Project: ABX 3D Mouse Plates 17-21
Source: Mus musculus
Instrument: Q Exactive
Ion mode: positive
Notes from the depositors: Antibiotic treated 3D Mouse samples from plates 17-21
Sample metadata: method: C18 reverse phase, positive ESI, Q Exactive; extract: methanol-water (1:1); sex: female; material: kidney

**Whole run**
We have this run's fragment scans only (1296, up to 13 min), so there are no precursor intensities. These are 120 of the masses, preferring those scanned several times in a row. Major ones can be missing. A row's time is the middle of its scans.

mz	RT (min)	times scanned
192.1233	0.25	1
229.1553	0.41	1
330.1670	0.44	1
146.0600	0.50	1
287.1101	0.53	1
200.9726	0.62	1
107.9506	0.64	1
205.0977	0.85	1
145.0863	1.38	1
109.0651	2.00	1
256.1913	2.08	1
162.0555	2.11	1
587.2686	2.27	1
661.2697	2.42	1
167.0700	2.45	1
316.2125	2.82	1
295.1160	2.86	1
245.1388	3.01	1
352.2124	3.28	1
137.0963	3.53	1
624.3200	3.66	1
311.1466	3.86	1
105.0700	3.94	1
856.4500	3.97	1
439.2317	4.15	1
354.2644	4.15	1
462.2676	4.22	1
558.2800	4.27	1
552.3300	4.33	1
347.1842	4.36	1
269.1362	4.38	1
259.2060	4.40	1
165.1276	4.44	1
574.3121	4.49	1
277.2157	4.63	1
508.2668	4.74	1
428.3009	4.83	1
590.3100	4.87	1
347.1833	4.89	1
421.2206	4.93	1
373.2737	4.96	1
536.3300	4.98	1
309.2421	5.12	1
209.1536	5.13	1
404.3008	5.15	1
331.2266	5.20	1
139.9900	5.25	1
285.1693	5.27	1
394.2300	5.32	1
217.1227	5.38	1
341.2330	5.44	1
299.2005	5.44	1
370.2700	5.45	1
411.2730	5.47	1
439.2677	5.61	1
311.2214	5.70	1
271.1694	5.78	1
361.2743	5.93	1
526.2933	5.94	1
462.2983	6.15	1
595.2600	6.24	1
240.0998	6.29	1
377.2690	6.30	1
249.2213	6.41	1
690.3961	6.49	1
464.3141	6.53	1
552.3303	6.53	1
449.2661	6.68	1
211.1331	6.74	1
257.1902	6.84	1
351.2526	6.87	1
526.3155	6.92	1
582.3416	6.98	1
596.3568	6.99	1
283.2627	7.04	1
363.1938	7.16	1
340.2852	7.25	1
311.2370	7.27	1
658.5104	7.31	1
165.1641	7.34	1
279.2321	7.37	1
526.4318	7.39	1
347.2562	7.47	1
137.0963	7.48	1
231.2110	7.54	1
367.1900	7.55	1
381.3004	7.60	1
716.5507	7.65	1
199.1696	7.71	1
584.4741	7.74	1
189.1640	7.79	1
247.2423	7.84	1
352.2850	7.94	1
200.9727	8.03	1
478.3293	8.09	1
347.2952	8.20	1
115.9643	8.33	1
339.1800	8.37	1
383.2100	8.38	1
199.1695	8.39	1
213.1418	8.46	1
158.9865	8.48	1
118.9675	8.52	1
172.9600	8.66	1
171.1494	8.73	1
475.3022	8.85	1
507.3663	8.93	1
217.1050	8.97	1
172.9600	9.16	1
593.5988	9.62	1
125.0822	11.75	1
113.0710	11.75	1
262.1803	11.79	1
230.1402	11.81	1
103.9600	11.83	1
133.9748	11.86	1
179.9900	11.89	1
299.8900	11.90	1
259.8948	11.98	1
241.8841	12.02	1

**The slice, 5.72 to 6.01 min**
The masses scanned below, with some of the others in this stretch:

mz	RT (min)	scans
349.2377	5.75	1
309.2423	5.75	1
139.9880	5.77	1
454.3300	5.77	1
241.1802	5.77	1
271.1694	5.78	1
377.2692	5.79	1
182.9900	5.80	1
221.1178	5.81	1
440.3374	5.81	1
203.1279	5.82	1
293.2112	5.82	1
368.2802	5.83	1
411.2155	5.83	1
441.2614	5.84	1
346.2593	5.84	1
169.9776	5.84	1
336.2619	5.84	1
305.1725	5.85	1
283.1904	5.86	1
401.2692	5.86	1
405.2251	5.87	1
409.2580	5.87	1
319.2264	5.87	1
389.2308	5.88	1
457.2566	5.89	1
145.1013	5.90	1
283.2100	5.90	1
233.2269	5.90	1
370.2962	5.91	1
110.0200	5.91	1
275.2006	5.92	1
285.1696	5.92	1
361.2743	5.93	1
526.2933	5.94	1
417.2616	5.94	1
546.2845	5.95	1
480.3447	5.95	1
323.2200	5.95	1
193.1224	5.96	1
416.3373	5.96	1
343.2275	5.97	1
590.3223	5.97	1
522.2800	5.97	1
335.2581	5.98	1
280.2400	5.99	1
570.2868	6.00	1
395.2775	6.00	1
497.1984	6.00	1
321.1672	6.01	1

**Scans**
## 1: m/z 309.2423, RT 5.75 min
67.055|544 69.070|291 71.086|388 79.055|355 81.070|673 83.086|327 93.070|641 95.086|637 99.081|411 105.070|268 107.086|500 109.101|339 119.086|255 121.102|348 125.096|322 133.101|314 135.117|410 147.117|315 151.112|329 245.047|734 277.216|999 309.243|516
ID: Ion formula probably C19H33O3+. Estimated probability 0.88.
Peak assignments:
- 67.055: C5H7+
- 69.070: C5H9+
- 71.086: C5H11+
- 79.055: C6H7+
- 81.070: C6H9+
- 83.086: C6H11+
- 93.070: C7H9+
- 95.086: C7H11+
- 99.081: C6H11O+
- 105.070: C8H9+
- 107.086: C8H11+
- 109.101: C8H13+
- 119.086: C9H11+
- 121.102: C9H13+
- 125.096: C8H13O+
- 133.101: C10H13+
- 135.117: C10H15+
- 147.117: C11H15+
- 151.112: C10H15O+
- 277.216: C18H29O2+ (CH4O lost)
- 309.243: C19H33O3+ (precursor)

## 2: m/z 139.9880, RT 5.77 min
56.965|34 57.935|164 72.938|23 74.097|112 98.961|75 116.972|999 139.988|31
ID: Reads as inorganic or metal-containing ion. This scan alone may not settle the call. Estimated probability 0.78.

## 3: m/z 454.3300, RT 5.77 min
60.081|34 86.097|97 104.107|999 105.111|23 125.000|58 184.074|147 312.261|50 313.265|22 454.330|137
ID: Probably LPC O-14:0, C22H48NO6P, as [M+H]+. Estimated probability 0.80.
Peak assignments:
- 86.097: C5H12N+
- 104.107: C5H14NO+
- 125.000: C2H6O4P+
- 184.074: C5H15NO4P+
- 454.330: C22H49NO6P+ (precursor)

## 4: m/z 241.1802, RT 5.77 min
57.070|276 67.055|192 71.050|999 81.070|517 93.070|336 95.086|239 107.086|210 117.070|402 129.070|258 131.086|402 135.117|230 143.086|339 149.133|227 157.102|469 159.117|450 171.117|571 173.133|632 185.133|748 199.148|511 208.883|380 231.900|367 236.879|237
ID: Ion formula probably C14H25O3+. Estimated probability 0.76.
Peak assignments:
- 57.070: C4H9+
- 67.055: C5H7+
- 71.050: C4H7O+
- 81.070: C6H9+
- 93.070: C7H9+
- 95.086: C7H11+
- 107.086: C8H11+
- 117.070: C9H9+
- 129.070: C10H9+
- 131.086: C10H11+
- 135.117: C10H15+
- 143.086: C11H11+
- 149.133: C11H17+ (C3H8O3 lost)
- 157.102: C12H13+
- 159.117: C12H15+
- 171.117: C13H15+
- 173.133: C13H17+

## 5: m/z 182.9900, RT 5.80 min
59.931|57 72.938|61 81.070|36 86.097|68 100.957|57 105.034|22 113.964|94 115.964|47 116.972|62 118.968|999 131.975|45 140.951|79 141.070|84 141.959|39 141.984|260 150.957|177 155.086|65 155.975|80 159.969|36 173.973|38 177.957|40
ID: Reads as inorganic or metal-containing ion. Estimated probability 0.80.

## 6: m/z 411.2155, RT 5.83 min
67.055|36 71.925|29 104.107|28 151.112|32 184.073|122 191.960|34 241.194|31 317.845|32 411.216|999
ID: Fragments with one fitting formula: 151.112 C10H15O+, 104.107 C5H14NO+, 67.055 C5H7+. Possible markers: 104.107 (choline).

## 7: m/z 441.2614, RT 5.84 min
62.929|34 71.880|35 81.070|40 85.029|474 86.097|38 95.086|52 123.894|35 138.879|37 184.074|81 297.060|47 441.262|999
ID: Candidate ion formulas, none certain: C20H42O8P+ 0.26. Fragments with one fitting formula: 95.086 C7H11+, 86.097 C5H12N+, 85.029 C4H5O2+, 81.070 C6H9+.

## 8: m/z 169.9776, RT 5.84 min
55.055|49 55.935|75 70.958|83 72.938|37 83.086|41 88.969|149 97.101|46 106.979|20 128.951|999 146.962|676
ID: Reads as inorganic or metal-containing ion. Estimated probability 0.80.

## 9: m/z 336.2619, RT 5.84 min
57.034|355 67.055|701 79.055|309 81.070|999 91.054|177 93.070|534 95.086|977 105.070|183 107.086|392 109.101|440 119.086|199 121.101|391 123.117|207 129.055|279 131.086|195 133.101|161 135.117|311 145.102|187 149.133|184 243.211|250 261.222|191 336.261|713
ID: The ion is C21H35O3+. What was isolated is the M+1 isotope of that ion. Estimated probability 0.93.

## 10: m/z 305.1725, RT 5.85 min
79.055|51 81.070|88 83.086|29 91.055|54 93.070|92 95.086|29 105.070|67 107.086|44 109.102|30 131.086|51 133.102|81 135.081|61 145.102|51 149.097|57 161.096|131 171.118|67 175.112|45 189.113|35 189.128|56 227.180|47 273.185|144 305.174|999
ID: C16H26NaO4+; most likely C16H26O4 as [M+Na]+. No structure assigned. Estimated probability 0.80.
Peak assignments:
- 79.055: C6H7+
- 81.070: C6H9+
- 83.086: C6H11+
- 91.055: C7H7+
- 93.070: C7H9+
- 95.086: C7H11+
- 105.070: C8H9+
- 107.086: C8H11+
- 109.102: C8H13+
- 131.086: C10H11+
- 133.102: C10H13+
- 135.081: C9H11O+
- 145.102: C11H13+
- 149.097: C10H13O+
- 161.096: C11H13O+
- 171.118: C13H15+
- 175.112: C12H15O+
- 189.113: C9H17O4+
- 189.128: C13H17O+
- 305.174: C16H26NaO4+ (precursor)

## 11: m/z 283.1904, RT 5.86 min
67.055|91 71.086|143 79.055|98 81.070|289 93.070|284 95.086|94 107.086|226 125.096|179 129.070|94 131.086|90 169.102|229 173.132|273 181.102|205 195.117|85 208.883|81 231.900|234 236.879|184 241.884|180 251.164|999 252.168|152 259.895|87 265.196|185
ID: Elutes with scan 10, and together they fit one molecule, C16H26O4, as [M+Na]+ there and [M+H]+ here. The ion is then C16H27O4+.
Peak assignments:
- 67.055: C5H7+
- 71.086: C5H11+
- 79.055: C6H7+
- 81.070: C6H9+
- 93.070: C7H9+
- 95.086: C7H11+
- 107.086: C8H11+
- 125.096: C8H13O+
- 129.070: C10H9+
- 131.086: C10H11+
- 169.102: C13H13+
- 173.132: C13H17+
- 181.102: C14H13+
- 195.117: C15H15+
- 251.164: C15H23O3+ (CH4O lost)

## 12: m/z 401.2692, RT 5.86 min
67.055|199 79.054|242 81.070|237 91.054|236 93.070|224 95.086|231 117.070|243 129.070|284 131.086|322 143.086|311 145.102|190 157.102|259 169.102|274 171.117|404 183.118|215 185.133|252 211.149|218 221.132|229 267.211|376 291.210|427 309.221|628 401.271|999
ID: A weak lead: MG 22:6;O, C25H38O5, [M+H-H2O]+. Estimated probability 0.63.
Peak assignments:
- 67.055: C5H7+
- 79.054: C6H7+
- 81.070: C6H9+
- 91.054: C7H7+
- 93.070: C7H9+
- 95.086: C7H11+
- 117.070: C9H9+
- 129.070: C10H9+
- 131.086: C10H11+
- 143.086: C11H11+
- 145.102: C11H13+
- 157.102: C12H13+
- 169.102: C13H13+
- 171.117: C13H15+
- 183.118: C14H15+
- 185.133: C14H17+
- 211.149: C16H19+
- 267.211: C20H27+
- 291.210: C22H27+
- 309.221: C22H29O+ (C3H8O3 lost)
- 401.271: C25H37O4+ (precursor)

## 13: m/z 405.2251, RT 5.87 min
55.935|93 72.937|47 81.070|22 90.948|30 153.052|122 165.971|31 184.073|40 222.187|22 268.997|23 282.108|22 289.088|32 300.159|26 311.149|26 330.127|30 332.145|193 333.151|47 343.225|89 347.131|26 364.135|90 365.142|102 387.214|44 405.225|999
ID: Ion formula probably C21H34NaO6+.

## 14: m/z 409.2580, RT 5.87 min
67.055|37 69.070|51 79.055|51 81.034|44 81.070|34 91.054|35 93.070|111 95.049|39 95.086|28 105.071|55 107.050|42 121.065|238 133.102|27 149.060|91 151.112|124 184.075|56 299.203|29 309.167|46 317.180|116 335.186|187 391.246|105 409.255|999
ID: Candidate ion formulas, none certain: C23H37O6+ 0.89. Under C23H37O6+: peaks explained: 335.186 C19H27O5+, 151.112 C10H15O+, 149.060 C9H9O2+, 133.102 C10H13+, 121.065 C8H9O+, 107.050 C7H7O+, 105.071 C8H9+, 95.086 C7H11+, 95.049 C6H7O+, 93.070 C7H9+, 91.054 C7H7+, 81.070 C6H9+, 81.034 C5H5O+, 79.055 C6H7+, 69.070 C5H9+, 67.055 C5H7+.

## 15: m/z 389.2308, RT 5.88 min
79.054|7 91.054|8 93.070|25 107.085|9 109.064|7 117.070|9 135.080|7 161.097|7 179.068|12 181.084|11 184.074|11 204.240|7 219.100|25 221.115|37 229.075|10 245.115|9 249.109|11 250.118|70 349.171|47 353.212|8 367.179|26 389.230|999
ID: A weak lead: FA 20:4;O3 methyl ester, C21H34O5, [M+Na]+. Estimated probability 0.54.
Peak assignments:
- 79.054: C6H7+
- 91.054: C7H7+
- 93.070: C7H9+
- 107.085: C8H11+
- 109.064: C7H9O+
- 117.070: C9H9+
- 135.080: C9H11O+
- 161.097: C11H13O+
- 179.068: C8H12NaO3+
- 181.084: C8H14NaO3+
- 219.100: C11H16NaO3+
- 221.115: C11H18NaO3+
- 245.115: C13H18NaO3+
- 249.109: C12H18NaO4+
- 389.230: C21H34NaO5+ (precursor)

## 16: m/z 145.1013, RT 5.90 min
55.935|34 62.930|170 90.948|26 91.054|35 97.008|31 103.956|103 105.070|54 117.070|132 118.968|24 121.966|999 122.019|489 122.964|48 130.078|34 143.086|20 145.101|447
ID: Ion formula probably C11H13+. May be an in-source fragment. Some main peaks are unassigned, so the spectrum may be mixed.

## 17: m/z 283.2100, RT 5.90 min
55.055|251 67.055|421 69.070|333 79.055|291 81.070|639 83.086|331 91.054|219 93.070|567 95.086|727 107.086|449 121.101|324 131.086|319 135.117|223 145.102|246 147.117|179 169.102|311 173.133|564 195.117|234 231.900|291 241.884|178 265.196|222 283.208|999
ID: Fragments with one fitting formula: 135.117 C10H15+, 121.101 C9H13+, 107.086 C8H11+, 95.086 C7H11+, 93.070 C7H9+, 83.086 C6H11+, 81.070 C6H9+, 79.055 C6H7+, 69.070 C5H9+, 67.055 C5H7+, 55.055 C4H7+.

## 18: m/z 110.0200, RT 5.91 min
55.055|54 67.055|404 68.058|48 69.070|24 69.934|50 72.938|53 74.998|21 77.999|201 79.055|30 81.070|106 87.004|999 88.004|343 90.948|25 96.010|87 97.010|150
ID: Not annotated.

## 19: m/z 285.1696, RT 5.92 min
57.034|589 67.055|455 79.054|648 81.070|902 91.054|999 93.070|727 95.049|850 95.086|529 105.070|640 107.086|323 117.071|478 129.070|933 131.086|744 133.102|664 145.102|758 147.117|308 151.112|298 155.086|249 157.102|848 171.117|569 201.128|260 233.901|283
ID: Ion formula probably C15H25O5+. Estimated probability 0.53.
Peak assignments:
- 57.034: C3H5O+
- 67.055: C5H7+
- 79.054: C6H7+
- 81.070: C6H9+
- 91.054: C7H7+
- 93.070: C7H9+
- 95.049: C6H7O+
- 95.086: C7H11+
- 105.070: C8H9+
- 107.086: C8H11+
- 117.071: C9H9+
- 129.070: C10H9+
- 131.086: C10H11+
- 133.102: C10H13+
- 145.102: C11H13+
- 147.117: C11H15+
- 151.112: C10H15O+
- 155.086: C12H11+
- 157.102: C12H13+
- 171.117: C13H15+
- 201.128: C14H17O+

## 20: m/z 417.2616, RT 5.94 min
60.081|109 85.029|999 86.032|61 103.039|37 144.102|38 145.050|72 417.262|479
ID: C23H38NaO5+; most likely C23H38O5 as [M+Na]+. No structure assigned. Estimated probability 0.80.
Chance of each structure for C23H38O5 [M+Na]+:
- Gemeprost, CCCCC(C)(C)C(O)C=CC1C(O)CC(=O)C1CCCCC=CC(=O)OC (24%)
- something else (76%)
Peak assignments:
- 85.029: C4H5O2+
- 145.050: C6H9O4+
- 417.262: C23H38NaO5+ (precursor)

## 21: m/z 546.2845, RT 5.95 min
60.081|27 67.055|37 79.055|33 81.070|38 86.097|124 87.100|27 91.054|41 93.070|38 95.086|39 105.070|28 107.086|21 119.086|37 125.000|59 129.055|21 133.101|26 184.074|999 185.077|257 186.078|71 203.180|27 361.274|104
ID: A weak lead: LPS 20:4, C26H44NO9P, [M+H]+. Estimated probability 0.67.
Peak assignments:
- 86.097: C5H12N+
- 91.054: C7H7+
- 125.000: C2H6O4P+
- 184.074: C5H15NO4P+
- 361.274: C23H37O3+

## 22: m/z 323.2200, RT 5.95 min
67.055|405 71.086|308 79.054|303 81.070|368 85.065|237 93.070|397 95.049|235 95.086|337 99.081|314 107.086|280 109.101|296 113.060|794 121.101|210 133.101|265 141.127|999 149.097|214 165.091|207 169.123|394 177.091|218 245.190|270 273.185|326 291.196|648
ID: Fragments with one fitting formula: 169.123 C10H17O2+, 141.127 C9H17O+, 133.101 C10H13+, 121.101 C9H13+, 113.060 C6H9O2+, 109.101 C8H13+, 107.086 C8H11+, 99.081 C6H11O+, 95.086 C7H11+, 95.049 C6H7O+, 93.070 C7H9+, 85.065 C5H9O+, 81.070 C6H9+, 79.054 C6H7+, 71.086 C5H11+, 67.055 C5H7+.

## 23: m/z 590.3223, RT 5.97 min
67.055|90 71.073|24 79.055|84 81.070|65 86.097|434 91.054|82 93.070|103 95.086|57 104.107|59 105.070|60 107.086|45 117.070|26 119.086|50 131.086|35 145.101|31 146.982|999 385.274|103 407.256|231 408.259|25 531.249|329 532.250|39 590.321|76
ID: A weak lead: LPC 22:6, C30H50NO7P, [M+Na]+. Estimated probability 0.60.
Peak assignments:
- 67.055: C5H7+
- 79.055: C6H7+
- 81.070: C6H9+
- 86.097: C5H12N+
- 91.054: C7H7+
- 93.070: C7H9+
- 95.086: C7H11+
- 104.107: C5H14NO+
- 105.070: C8H9+
- 107.086: C8H11+
- 119.086: C9H11+
- 146.982: C2H5NaO4P+
- 385.274: C25H37O3+
- 531.249: C27H41NaO7P+ (C3H9N lost)
- 590.321: C30H50NNaO7P+ (precursor)

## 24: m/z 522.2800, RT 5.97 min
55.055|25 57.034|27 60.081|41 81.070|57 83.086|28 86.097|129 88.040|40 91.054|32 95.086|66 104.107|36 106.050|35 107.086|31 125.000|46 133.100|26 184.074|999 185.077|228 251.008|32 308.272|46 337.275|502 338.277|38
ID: Ion formula probably C22H46NNaO9P+. Another ion of the same compound would help confirm this. Estimated probability 0.84.
Peak assignments:
- 60.081: C3H10N+
- 81.070: C6H9+
- 86.097: C5H12N+
- 95.086: C7H11+
- 337.275: C21H37O3+

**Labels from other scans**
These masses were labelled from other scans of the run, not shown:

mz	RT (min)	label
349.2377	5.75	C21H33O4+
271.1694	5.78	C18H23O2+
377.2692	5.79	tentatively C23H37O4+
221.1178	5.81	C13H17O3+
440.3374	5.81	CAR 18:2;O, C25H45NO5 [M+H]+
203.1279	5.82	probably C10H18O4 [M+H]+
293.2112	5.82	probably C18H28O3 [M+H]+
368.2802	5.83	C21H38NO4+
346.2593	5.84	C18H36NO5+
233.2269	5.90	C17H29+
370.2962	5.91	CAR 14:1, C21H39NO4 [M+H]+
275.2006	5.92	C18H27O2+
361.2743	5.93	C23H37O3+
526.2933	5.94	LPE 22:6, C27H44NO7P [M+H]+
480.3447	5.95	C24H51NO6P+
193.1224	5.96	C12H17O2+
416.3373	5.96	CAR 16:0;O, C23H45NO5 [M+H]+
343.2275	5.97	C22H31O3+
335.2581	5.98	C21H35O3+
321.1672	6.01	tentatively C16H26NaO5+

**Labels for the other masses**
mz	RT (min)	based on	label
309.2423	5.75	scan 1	tentatively C19H33O3+
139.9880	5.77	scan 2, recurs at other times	probably an inorganic or metal-containing ion (perhaps background, or a peak's tail)
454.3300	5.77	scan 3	likely LPC O-14:0, C22H48NO6P [M+H]+
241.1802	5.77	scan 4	tentatively C14H25O3+
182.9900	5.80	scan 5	probably an inorganic or metal-containing ion
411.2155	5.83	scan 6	unknown
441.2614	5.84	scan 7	unknown
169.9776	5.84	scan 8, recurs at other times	probably an inorganic or metal-containing ion (perhaps background, or a peak's tail)
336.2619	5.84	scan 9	perhaps an isotope peak of C21H35O3+
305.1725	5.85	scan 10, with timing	probably [M+Na]+ of the molecule that gives 283.1904 (C16H26O4)
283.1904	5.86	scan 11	probably C16H26O4 [M+H]+
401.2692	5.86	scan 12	tentatively MG 22:6;O, C25H38O5 [M+H-H2O]+
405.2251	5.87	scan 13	tentatively C21H34NaO6+
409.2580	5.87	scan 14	unknown
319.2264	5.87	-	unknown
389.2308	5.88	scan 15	tentatively FA 20:4;O3 methyl ester, C21H34O5 [M+Na]+
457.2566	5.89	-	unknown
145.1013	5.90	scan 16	tentatively C11H13+ (the spectrum may be mixed)
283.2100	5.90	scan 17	unknown
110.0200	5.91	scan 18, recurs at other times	unknown (perhaps background, or a peak's tail)
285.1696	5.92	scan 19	tentatively C15H25O5+
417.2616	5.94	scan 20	probably C23H38O5 [M+Na]+
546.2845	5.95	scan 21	tentatively LPS 20:4, C26H44NO9P [M+H]+
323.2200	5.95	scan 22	unknown
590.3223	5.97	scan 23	tentatively LPC 22:6, C30H50NO7P [M+Na]+
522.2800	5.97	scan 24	tentatively C22H46NNaO9P+
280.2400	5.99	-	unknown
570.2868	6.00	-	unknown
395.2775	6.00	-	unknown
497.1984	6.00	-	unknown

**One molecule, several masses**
- At 5.86 min, 2 masses probably come from one molecule, C16H26O4: 283.1904 [M+H]+ and 305.1725 [M+Na]+.